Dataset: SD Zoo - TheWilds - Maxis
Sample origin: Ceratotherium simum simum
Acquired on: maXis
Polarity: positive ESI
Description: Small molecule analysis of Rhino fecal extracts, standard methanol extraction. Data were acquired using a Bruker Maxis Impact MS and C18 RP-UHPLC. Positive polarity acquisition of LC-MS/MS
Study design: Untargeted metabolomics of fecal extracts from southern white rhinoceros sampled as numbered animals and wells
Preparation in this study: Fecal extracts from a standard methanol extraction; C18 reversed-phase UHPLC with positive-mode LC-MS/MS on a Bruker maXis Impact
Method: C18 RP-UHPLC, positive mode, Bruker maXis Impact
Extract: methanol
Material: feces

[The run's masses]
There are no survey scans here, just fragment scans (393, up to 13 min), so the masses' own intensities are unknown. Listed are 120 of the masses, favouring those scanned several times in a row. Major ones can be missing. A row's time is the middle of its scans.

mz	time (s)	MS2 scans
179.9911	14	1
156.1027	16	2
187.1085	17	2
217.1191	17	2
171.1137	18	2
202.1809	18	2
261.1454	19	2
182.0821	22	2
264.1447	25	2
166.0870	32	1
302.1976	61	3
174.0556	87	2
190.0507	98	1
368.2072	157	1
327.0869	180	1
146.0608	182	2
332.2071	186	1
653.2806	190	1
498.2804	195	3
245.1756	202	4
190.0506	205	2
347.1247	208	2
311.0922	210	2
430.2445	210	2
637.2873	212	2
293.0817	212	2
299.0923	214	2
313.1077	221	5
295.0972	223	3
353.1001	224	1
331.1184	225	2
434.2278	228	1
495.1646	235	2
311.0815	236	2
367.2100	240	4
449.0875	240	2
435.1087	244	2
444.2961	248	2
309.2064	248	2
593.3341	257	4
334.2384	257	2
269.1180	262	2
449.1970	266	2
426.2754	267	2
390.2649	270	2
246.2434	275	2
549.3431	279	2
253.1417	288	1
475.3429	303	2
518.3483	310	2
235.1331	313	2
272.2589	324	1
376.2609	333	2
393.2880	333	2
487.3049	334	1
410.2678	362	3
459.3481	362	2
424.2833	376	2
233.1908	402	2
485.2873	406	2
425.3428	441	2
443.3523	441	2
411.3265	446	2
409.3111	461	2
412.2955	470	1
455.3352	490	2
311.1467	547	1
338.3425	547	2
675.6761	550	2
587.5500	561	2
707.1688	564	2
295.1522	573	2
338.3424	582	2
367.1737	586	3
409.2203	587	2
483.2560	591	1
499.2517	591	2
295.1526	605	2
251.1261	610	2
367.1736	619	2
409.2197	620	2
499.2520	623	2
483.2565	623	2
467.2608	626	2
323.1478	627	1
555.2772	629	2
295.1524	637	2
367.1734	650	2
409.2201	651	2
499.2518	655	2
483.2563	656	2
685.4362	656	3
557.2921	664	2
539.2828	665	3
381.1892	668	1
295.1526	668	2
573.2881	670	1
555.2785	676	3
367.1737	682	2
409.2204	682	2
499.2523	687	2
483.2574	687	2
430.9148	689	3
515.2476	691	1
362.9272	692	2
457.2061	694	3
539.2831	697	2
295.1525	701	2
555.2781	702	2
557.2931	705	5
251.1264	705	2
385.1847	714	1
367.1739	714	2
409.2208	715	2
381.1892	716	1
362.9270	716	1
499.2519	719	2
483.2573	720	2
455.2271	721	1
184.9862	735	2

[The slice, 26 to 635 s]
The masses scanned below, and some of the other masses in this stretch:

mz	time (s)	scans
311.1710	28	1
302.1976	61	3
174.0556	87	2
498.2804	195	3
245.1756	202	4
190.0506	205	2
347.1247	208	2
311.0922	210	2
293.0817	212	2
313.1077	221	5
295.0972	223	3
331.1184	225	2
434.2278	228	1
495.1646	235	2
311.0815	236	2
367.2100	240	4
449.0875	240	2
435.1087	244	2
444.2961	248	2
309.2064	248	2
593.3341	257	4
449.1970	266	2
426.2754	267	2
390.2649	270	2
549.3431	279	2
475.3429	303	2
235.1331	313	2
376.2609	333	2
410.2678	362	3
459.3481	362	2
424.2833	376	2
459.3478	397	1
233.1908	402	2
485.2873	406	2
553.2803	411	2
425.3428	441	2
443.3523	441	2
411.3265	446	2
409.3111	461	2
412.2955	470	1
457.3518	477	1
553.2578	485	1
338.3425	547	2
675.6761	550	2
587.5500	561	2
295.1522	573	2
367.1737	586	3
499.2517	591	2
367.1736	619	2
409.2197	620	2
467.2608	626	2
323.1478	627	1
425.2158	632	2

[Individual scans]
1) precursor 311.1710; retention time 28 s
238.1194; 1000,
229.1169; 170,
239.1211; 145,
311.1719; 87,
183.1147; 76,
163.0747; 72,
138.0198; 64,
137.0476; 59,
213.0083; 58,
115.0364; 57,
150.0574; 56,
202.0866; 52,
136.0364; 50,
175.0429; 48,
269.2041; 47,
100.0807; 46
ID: Tentative composition C14H23N4O4+. This ion alone may not settle the call.
Peaks:
m/z 311.1719 C14H23N4O4+ precursor
m/z 238.1194 C11H16N3O3+ loss of C3H7NO
m/z 202.0866 C12H12NO2+
m/z 183.1147 C9H15N2O2+ loss of C5H8N2O2
m/z 138.0198 C6H4NO3+ loss of C8H19N3O

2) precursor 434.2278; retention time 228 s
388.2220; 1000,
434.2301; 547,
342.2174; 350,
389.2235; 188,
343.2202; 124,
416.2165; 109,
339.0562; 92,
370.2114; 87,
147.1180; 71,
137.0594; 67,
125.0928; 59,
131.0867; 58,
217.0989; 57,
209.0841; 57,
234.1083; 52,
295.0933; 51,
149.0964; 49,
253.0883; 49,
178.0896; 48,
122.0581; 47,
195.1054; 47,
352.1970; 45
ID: Mass differences fit H2O to 416.2165, CH2O2 to 388.2220. Low-mass fragments fit 147.1180 C11H15+, 131.0867 C10H11+.

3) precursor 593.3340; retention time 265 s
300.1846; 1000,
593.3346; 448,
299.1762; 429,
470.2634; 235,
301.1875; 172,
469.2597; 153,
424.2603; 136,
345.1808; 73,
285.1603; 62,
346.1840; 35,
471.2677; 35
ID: Likely formula C33H44N4O6 ([M+H]+, ion C33H45N4O6+). Class: Tetrapyrroles and derivatives.
Structure candidates for C33H44N4O6 [M+H]+, most likely first:
Urobilinogen, CCC1=C(C)C(Cc2[nH]c(Cc3[nH]c(CC4NC(=O)C(C)=C4CC)c(C)c3CCC(=O)O)c(CCC(=O)O)c2C)NC1=O: 49%
CCC=C(C)C(Cc1[nH]c(C=C2N=C(CC3NC(=O)C(C)=C3CC)C(C)=C2CCC(=O)O)c(CCC(=O)O)c1C)NC=O: 4%
other: 47%
Peaks:
m/z 593.3346 C33H45N4O6+ precursor
m/z 470.2634 C26H36N3O5+ loss of C7H9NO
m/z 469.2597 C28H37O6+ loss of C5H8N4
m/z 424.2603 C25H34N3O3+ loss of C8H11NO3
m/z 299.1762 C18H23N2O2+
m/z 285.1603 C17H21N2O2+

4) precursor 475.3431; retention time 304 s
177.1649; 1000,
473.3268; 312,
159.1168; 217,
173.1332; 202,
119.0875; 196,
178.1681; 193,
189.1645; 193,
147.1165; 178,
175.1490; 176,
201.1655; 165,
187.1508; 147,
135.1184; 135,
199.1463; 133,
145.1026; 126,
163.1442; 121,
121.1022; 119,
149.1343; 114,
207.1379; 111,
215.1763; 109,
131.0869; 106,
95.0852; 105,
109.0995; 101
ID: Likely formula C29H46O5 ([M+H]+, ion C29H47O5+).
Peaks:
m/z 207.1379 C13H19O2+
m/z 201.1655 C15H21+
m/z 189.1645 C14H21+
m/z 177.1649 C13H21+
m/z 175.1490 C13H19+
m/z 173.1332 C13H17+
m/z 159.1168 C12H15+
m/z 149.1343 C11H17+
m/z 147.1165 C11H15+
m/z 145.1026 C11H13+
m/z 135.1184 C10H15+
m/z 131.0869 C10H11+
m/z 121.1022 C9H13+
m/z 95.0852 C7H11+

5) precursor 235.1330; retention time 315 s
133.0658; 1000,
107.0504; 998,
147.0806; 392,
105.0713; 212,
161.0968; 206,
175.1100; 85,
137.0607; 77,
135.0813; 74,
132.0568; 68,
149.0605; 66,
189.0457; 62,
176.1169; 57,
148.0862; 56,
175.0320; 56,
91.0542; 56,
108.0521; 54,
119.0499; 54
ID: The ion is C14H19O3+.
Peaks:
m/z 161.0968 C11H13O+ loss of C3H6O2
m/z 149.0605 C9H9O2+ loss of C5H10O
m/z 147.0806 C10H11O+ loss of C4H8O2
m/z 137.0607 C8H9O2+ loss of C6H10O
m/z 135.0813 C9H11O+ loss of C5H8O2
m/z 133.0658 C9H9O+ loss of C5H10O2
m/z 119.0499 C8H7O+ loss of C6H12O2
m/z 107.0504 C7H7O+ loss of C7H12O2
m/z 105.0713 C8H9+ loss of C6H10O3
m/z 91.0542 C7H7+ loss of C7H12O3

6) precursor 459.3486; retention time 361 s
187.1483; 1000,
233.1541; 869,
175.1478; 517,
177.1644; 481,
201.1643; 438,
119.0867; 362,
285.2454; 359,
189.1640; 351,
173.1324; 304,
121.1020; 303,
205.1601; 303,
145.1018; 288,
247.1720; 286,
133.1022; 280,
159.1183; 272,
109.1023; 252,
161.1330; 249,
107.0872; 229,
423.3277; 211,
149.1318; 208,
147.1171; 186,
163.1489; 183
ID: Likely formula C29H46O4 ([M+H]+, ion C29H47O4+). Class: Prenol lipids.
Peaks:
m/z 423.3277 C29H43O2+ loss of 2 H2O
m/z 285.2454 C17H33O3+ loss of C12H14O
m/z 247.1720 C16H23O2+
m/z 233.1541 C15H21O2+
m/z 205.1601 C14H21O+
m/z 201.1643 C15H21+
m/z 189.1640 C14H21+
m/z 187.1483 C14H19+
m/z 177.1644 C13H21+
m/z 175.1478 C13H19+
m/z 173.1324 C13H17+
m/z 163.1489 C12H19+
m/z 161.1330 C12H17+
m/z 159.1183 C12H15+
m/z 149.1318 C11H17+
m/z 147.1171 C11H15+
m/z 145.1018 C11H13+
m/z 133.1022 C10H13+
m/z 121.1020 C9H13+
m/z 119.0867 C9H11+
m/z 109.1023 C8H13+
m/z 107.0872 C8H11+

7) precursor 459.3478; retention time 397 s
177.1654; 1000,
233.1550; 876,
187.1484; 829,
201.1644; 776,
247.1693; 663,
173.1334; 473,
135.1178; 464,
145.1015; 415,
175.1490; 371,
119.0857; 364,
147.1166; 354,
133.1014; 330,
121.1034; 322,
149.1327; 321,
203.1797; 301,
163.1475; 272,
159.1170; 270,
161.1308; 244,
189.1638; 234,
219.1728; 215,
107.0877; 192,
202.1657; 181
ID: Likely formula C29H46O4 ([M+H]+, ion C29H47O4+). Class: Prenol lipids.
Peaks:
m/z 247.1693 C16H23O2+
m/z 233.1550 C15H21O2+
m/z 203.1797 C15H23+
m/z 201.1644 C15H21+
m/z 189.1638 C14H21+
m/z 187.1484 C14H19+
m/z 177.1654 C13H21+
m/z 175.1490 C13H19+
m/z 173.1334 C13H17+
m/z 163.1475 C12H19+
m/z 159.1170 C12H15+
m/z 149.1327 C11H17+
m/z 147.1166 C11H15+
m/z 145.1015 C11H13+
m/z 135.1178 C10H15+
m/z 133.1014 C10H13+
m/z 119.0857 C9H11+

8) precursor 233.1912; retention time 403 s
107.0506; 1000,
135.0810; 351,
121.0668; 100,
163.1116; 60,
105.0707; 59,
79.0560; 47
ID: The ion is C16H25O+.
Peaks:
m/z 163.1116 C11H15O+ loss of C5H10
m/z 135.0810 C9H11O+ loss of C7H14
m/z 107.0506 C7H7O+ loss of C9H18
m/z 105.0707 C8H9+ loss of C8H16O

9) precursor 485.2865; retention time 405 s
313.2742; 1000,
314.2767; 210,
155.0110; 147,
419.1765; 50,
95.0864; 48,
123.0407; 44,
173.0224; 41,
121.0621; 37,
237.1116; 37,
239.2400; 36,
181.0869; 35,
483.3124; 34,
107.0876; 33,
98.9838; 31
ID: [M+H]+ of C22H45O9P. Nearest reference: LPG 16:0; the fit is partial. Class: lysophosphatidylglycerol.
Peaks:
m/z 313.2742 C19H37O3+ loss of C3H9O6P
m/z 173.0224 C3H10O6P+
m/z 155.0110 C3H8O5P+

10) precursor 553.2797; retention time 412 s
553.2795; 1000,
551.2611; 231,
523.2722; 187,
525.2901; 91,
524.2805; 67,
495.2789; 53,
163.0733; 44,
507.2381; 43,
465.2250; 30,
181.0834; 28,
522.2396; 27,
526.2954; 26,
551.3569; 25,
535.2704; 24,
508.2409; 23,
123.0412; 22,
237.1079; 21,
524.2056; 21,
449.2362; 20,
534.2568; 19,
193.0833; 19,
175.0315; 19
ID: Formula only (level 4): C26H33FN10O3, [M+H]+.
Peaks:
m/z 553.2795 C26H34FN10O3+ precursor
m/z 535.2704 C26H32FN10O2+ loss of H2O
m/z 525.2901 C25H34FN10O2+ loss of CO
m/z 523.2722 C25H32FN10O2+ loss of CH2O
m/z 522.2396 C25H29FN9O3+ loss of CH5N
m/z 507.2381 C24H28FN10O2+ loss of C2H6O
m/z 495.2789 C24H32FN10O+ loss of C2H2O2
m/z 449.2362 C22H26FN10+ loss of C4H8O3
m/z 193.0833 C7H9N6O+
m/z 181.0834 C6H9N6O+

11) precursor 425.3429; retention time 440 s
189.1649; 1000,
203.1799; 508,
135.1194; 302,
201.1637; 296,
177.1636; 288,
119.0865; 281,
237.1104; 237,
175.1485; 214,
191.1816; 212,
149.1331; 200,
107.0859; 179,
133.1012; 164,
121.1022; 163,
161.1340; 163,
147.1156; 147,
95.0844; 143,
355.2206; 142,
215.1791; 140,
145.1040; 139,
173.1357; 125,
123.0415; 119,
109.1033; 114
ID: The ion is C29H45O2+. Class: Prenol lipids.
Peaks:
m/z 215.1791 C16H23+
m/z 203.1799 C15H23+
m/z 201.1637 C15H21+
m/z 191.1816 C14H23+
m/z 189.1649 C14H21+
m/z 177.1636 C13H21+
m/z 175.1485 C13H19+
m/z 161.1340 C12H17+
m/z 149.1331 C11H17+
m/z 133.1012 C10H13+
m/z 121.1022 C9H13+
m/z 119.0865 C9H11+
m/z 107.0859 C8H11+

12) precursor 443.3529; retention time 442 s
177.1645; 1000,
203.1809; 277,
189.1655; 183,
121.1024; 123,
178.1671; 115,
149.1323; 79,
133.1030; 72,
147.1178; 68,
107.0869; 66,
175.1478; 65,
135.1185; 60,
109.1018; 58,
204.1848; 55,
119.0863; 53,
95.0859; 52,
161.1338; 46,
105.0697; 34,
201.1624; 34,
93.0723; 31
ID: Likely formula C29H46O3 ([M+H]+, ion C29H47O3+). Class: Prenol lipids.
Peaks:
m/z 203.1809 C15H23+
m/z 189.1655 C14H21+
m/z 177.1645 C13H21+
m/z 175.1478 C13H19+
m/z 161.1338 C12H17+
m/z 149.1323 C11H17+
m/z 147.1178 C11H15+
m/z 135.1185 C10H15+
m/z 133.1030 C10H13+
m/z 121.1024 C9H13+
m/z 119.0863 C9H11+
m/z 109.1018 C8H13+
m/z 107.0869 C8H11+
m/z 95.0859 C7H11+

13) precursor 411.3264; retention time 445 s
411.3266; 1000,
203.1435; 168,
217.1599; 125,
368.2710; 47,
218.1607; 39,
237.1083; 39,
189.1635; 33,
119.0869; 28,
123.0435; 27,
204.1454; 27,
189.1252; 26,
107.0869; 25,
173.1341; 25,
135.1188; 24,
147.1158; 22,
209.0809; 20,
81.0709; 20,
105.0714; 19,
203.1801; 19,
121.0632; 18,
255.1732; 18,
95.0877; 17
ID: The ion is C28H43O2+.
Peaks:
m/z 411.3266 C28H43O2+ precursor
m/z 255.1732 C18H23O+ loss of C10H20O
m/z 217.1599 C15H21O+ loss of C13H22O
m/z 203.1801 C15H23+
m/z 203.1435 C14H19O+
m/z 189.1635 C14H21+
m/z 173.1341 C13H17+
m/z 119.0869 C9H11+
m/z 107.0869 C8H11+
m/z 105.0714 C8H9+
m/z 81.0709 C6H9+

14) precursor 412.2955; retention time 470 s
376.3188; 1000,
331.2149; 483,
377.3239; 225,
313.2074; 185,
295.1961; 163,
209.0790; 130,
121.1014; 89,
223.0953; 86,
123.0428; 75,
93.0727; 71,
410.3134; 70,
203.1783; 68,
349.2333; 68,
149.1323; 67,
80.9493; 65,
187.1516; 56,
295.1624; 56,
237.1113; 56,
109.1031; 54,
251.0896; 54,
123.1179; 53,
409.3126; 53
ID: Mass differences fit HCl to 376.3188. Low-mass fragments fit 123.1179 C9H15+, 121.1014 C9H13+.

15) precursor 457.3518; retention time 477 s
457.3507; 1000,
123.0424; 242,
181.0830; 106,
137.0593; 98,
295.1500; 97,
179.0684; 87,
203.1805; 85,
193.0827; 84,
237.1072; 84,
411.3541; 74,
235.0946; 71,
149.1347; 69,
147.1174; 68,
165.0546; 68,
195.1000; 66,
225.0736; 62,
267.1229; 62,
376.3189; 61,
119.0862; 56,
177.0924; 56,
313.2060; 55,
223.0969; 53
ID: Low-mass fragments fit 147.1174 C11H15+, 119.0862 C9H11+.

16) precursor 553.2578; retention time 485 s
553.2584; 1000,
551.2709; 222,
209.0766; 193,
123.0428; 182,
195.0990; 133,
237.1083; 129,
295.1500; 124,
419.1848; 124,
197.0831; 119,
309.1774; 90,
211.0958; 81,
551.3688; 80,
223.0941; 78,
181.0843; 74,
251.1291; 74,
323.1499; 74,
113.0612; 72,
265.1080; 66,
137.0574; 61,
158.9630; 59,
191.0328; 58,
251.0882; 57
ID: Low-mass fragments fit 113.0612 C6H9O2+.

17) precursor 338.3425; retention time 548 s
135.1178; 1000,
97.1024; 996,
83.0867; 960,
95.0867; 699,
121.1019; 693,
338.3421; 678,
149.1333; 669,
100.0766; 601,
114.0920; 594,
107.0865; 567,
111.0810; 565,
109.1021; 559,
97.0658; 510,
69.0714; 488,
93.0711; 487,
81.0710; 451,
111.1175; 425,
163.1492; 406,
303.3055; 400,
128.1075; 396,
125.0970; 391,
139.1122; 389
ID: The ion is C22H44NO+. Class: Fatty Acyls.
Peaks:
m/z 338.3421 C22H44NO+ precursor
m/z 303.3055 C22H39+ loss of H2O + NH3
m/z 163.1492 C12H19+
m/z 149.1333 C11H17+
m/z 139.1122 C9H15O+ loss of C13H29N
m/z 135.1178 C10H15+
m/z 128.1075 C7H14NO+
m/z 125.0970 C8H13O+
m/z 121.1019 C9H13+
m/z 114.0920 C6H12NO+
m/z 111.1175 C8H15+
m/z 111.0810 C7H11O+
m/z 109.1021 C8H13+
m/z 107.0865 C8H11+
m/z 100.0766 C5H10NO+
m/z 97.1024 C7H13+
m/z 97.0658 C6H9O+
m/z 95.0867 C7H11+
m/z 93.0711 C7H9+
m/z 83.0867 C6H11+
m/z 81.0710 C6H9+
m/z 69.0714 C5H9+

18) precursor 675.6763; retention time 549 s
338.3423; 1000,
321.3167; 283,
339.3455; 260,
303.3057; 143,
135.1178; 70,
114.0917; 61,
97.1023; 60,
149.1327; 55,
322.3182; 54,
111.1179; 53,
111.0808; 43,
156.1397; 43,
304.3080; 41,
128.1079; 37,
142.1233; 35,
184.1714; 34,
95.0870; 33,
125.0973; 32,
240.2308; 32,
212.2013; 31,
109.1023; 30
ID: The ion is C44H87N2O2+. Class: Fatty Acyls.
Peaks:
m/z 338.3423 C22H44NO+
m/z 321.3167 C22H41O+
m/z 303.3057 C22H39+
m/z 156.1397 C9H18NO+
m/z 149.1327 C11H17+
m/z 135.1178 C10H15+
m/z 114.0917 C6H12NO+
m/z 111.1179 C8H15+
m/z 111.0808 C7H11O+
m/z 97.1023 C7H13+

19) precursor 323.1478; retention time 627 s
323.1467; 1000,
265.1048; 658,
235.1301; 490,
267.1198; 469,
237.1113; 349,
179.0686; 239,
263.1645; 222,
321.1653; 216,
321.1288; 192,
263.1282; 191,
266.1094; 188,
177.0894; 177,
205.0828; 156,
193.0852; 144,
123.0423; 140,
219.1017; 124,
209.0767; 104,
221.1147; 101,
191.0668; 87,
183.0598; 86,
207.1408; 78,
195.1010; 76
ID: Likely formula C15H24O6 ([M+Na]+, ion C15H24NaO6+). A better scan would help confirm this.
Peaks:
m/z 323.1467 C15H24NaO6+ precursor
m/z 267.1198 C12H20NaO5+ loss of C3H4O
m/z 265.1048 C12H18NaO5+ loss of C3H6O
m/z 235.1301 C12H20NaO3+ loss of C3H4O3
m/z 221.1147 C11H18NaO3+ loss of C4H6O3
m/z 205.0828 C10H14NaO3+ loss of C5H10O3
m/z 179.0686 C8H12NaO3+ loss of C7H12O3
m/z 177.0894 C9H14NaO2+ loss of C6H10O4

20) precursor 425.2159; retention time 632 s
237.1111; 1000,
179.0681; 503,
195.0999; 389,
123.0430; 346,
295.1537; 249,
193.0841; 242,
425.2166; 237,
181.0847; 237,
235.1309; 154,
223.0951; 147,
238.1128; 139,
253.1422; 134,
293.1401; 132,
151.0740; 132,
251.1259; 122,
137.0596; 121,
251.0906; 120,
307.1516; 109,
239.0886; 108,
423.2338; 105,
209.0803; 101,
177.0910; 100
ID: Likely formula C20H34O8 ([M+Na]+, ion C20H34NaO8+).
Peaks:
m/z 425.2166 C20H34NaO8+ precursor
m/z 307.1516 C15H24NaO5+ loss of C5H10O3
m/z 251.1259 C12H20NaO4+ loss of C8H14O4
m/z 251.0906 C11H16NaO5+ loss of C9H18O3
m/z 239.0886 C10H16NaO5+ loss of C10H18O3
m/z 235.1309 C12H20NaO3+ loss of C8H14O5
m/z 223.0951 C10H16NaO4+
m/z 195.0999 C9H16NaO3+
m/z 193.0841 C9H14NaO3+
m/z 181.0847 C8H14NaO3+
m/z 179.0681 C8H12NaO3+
m/z 177.0910 C11H13O2+
m/z 151.0740 C7H12NaO2+
m/z 137.0596 C8H9O2+

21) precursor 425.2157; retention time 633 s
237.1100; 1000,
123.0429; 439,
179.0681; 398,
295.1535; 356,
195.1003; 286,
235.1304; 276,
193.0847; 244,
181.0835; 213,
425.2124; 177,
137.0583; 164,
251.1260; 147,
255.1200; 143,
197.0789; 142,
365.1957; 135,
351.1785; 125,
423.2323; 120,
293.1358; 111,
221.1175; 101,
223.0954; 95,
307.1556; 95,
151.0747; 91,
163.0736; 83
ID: Likely formula C20H34O8 ([M+Na]+, ion C20H34NaO8+).
Peaks:
m/z 425.2124 C20H34NaO8+ precursor
m/z 365.1957 C18H30NaO6+ loss of C2H4O2
m/z 307.1556 C17H23O5+
m/z 293.1358 C14H22NaO5+ loss of C6H12O3
m/z 255.1200 C11H20NaO5+ loss of C9H14O3
m/z 251.1260 C12H20NaO4+ loss of C8H14O4
m/z 235.1304 C12H20NaO3+ loss of C8H14O5
m/z 197.0789 C8H14NaO4+
m/z 195.1003 C9H16NaO3+
m/z 193.0847 C9H14NaO3+
m/z 181.0835 C8H14NaO3+
m/z 179.0681 C8H12NaO3+
m/z 163.0736 C8H12NaO2+
m/z 137.0583 C6H10NaO2+

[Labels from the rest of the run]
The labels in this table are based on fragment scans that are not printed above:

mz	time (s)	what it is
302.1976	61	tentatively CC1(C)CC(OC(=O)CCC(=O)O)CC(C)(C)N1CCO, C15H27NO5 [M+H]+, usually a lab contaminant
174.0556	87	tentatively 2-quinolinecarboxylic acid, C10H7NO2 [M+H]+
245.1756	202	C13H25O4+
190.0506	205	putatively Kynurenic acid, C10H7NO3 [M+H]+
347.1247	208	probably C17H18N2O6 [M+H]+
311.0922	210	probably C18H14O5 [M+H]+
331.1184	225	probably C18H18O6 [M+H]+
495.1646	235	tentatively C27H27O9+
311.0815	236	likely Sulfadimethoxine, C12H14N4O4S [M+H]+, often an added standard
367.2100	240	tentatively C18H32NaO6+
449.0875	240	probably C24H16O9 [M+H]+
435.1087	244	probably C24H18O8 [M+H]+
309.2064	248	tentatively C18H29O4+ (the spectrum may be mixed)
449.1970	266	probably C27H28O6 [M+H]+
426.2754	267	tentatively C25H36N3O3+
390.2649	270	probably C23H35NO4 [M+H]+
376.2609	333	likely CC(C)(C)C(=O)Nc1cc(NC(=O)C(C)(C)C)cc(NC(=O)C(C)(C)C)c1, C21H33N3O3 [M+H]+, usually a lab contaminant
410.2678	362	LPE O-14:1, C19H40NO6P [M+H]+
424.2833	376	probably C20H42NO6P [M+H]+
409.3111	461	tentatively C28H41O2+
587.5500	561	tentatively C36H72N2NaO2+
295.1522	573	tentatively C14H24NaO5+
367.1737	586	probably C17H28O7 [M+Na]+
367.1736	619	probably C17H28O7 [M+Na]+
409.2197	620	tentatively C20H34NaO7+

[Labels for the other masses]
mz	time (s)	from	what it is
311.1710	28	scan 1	tentatively C14H23N4O4+
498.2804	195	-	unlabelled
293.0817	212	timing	probably [M+H-H2O]+ of the molecule that gives 311.0922 (C18H14O5)
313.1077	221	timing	probably [M+H-H2O]+ of the molecule that gives 331.1184 (C18H18O6)
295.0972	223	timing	probably [M+H-2H2O]+ of the molecule that gives 331.1184 (C18H18O6)
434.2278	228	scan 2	unlabelled
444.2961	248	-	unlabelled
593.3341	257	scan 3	probably C33H44N4O6 [M+H]+
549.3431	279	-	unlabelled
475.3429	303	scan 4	probably C29H46O5 [M+H]+
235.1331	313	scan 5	C14H19O3+
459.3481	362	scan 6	probably C29H46O4 [M+H]+
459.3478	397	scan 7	probably C29H46O4 [M+H]+
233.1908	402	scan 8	C16H25O+
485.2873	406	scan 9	tentatively LPG 16:0 or an isomer, C22H45O9P [M+H]+
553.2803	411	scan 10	probably C26H33FN10O3 [M+H]+
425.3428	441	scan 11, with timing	probably [M+H-H2O]+ of the molecule that gives 443.3523 (C29H46O3)
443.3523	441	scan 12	probably C29H46O3 [M+H]+
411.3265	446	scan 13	C28H43O2+
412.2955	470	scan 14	unlabelled
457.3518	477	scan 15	unlabelled
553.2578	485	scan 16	unlabelled
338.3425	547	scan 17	C22H44NO+
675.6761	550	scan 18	C44H87N2O2+
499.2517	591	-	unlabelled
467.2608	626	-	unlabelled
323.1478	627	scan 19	probably C15H24O6 [M+Na]+
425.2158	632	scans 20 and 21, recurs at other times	probably C20H34O8 [M+Na]+ (perhaps background, or a peak's tail)

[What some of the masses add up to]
- At 210 s, 2 masses probably come from one molecule, C18H14O5: 311.0922 [M+H]+ and 293.0817 [M+H-H2O]+.
- At 225 s, 3 masses probably come from one molecule, C18H18O6: 331.1184 [M+H]+, 313.1077 [M+H-H2O]+ and 295.0972 [M+H-2H2O]+.
- At 441 s, 2 masses probably come from one molecule, C29H46O3: 443.3523 [M+H]+ and 425.3428 [M+H-H2O]+.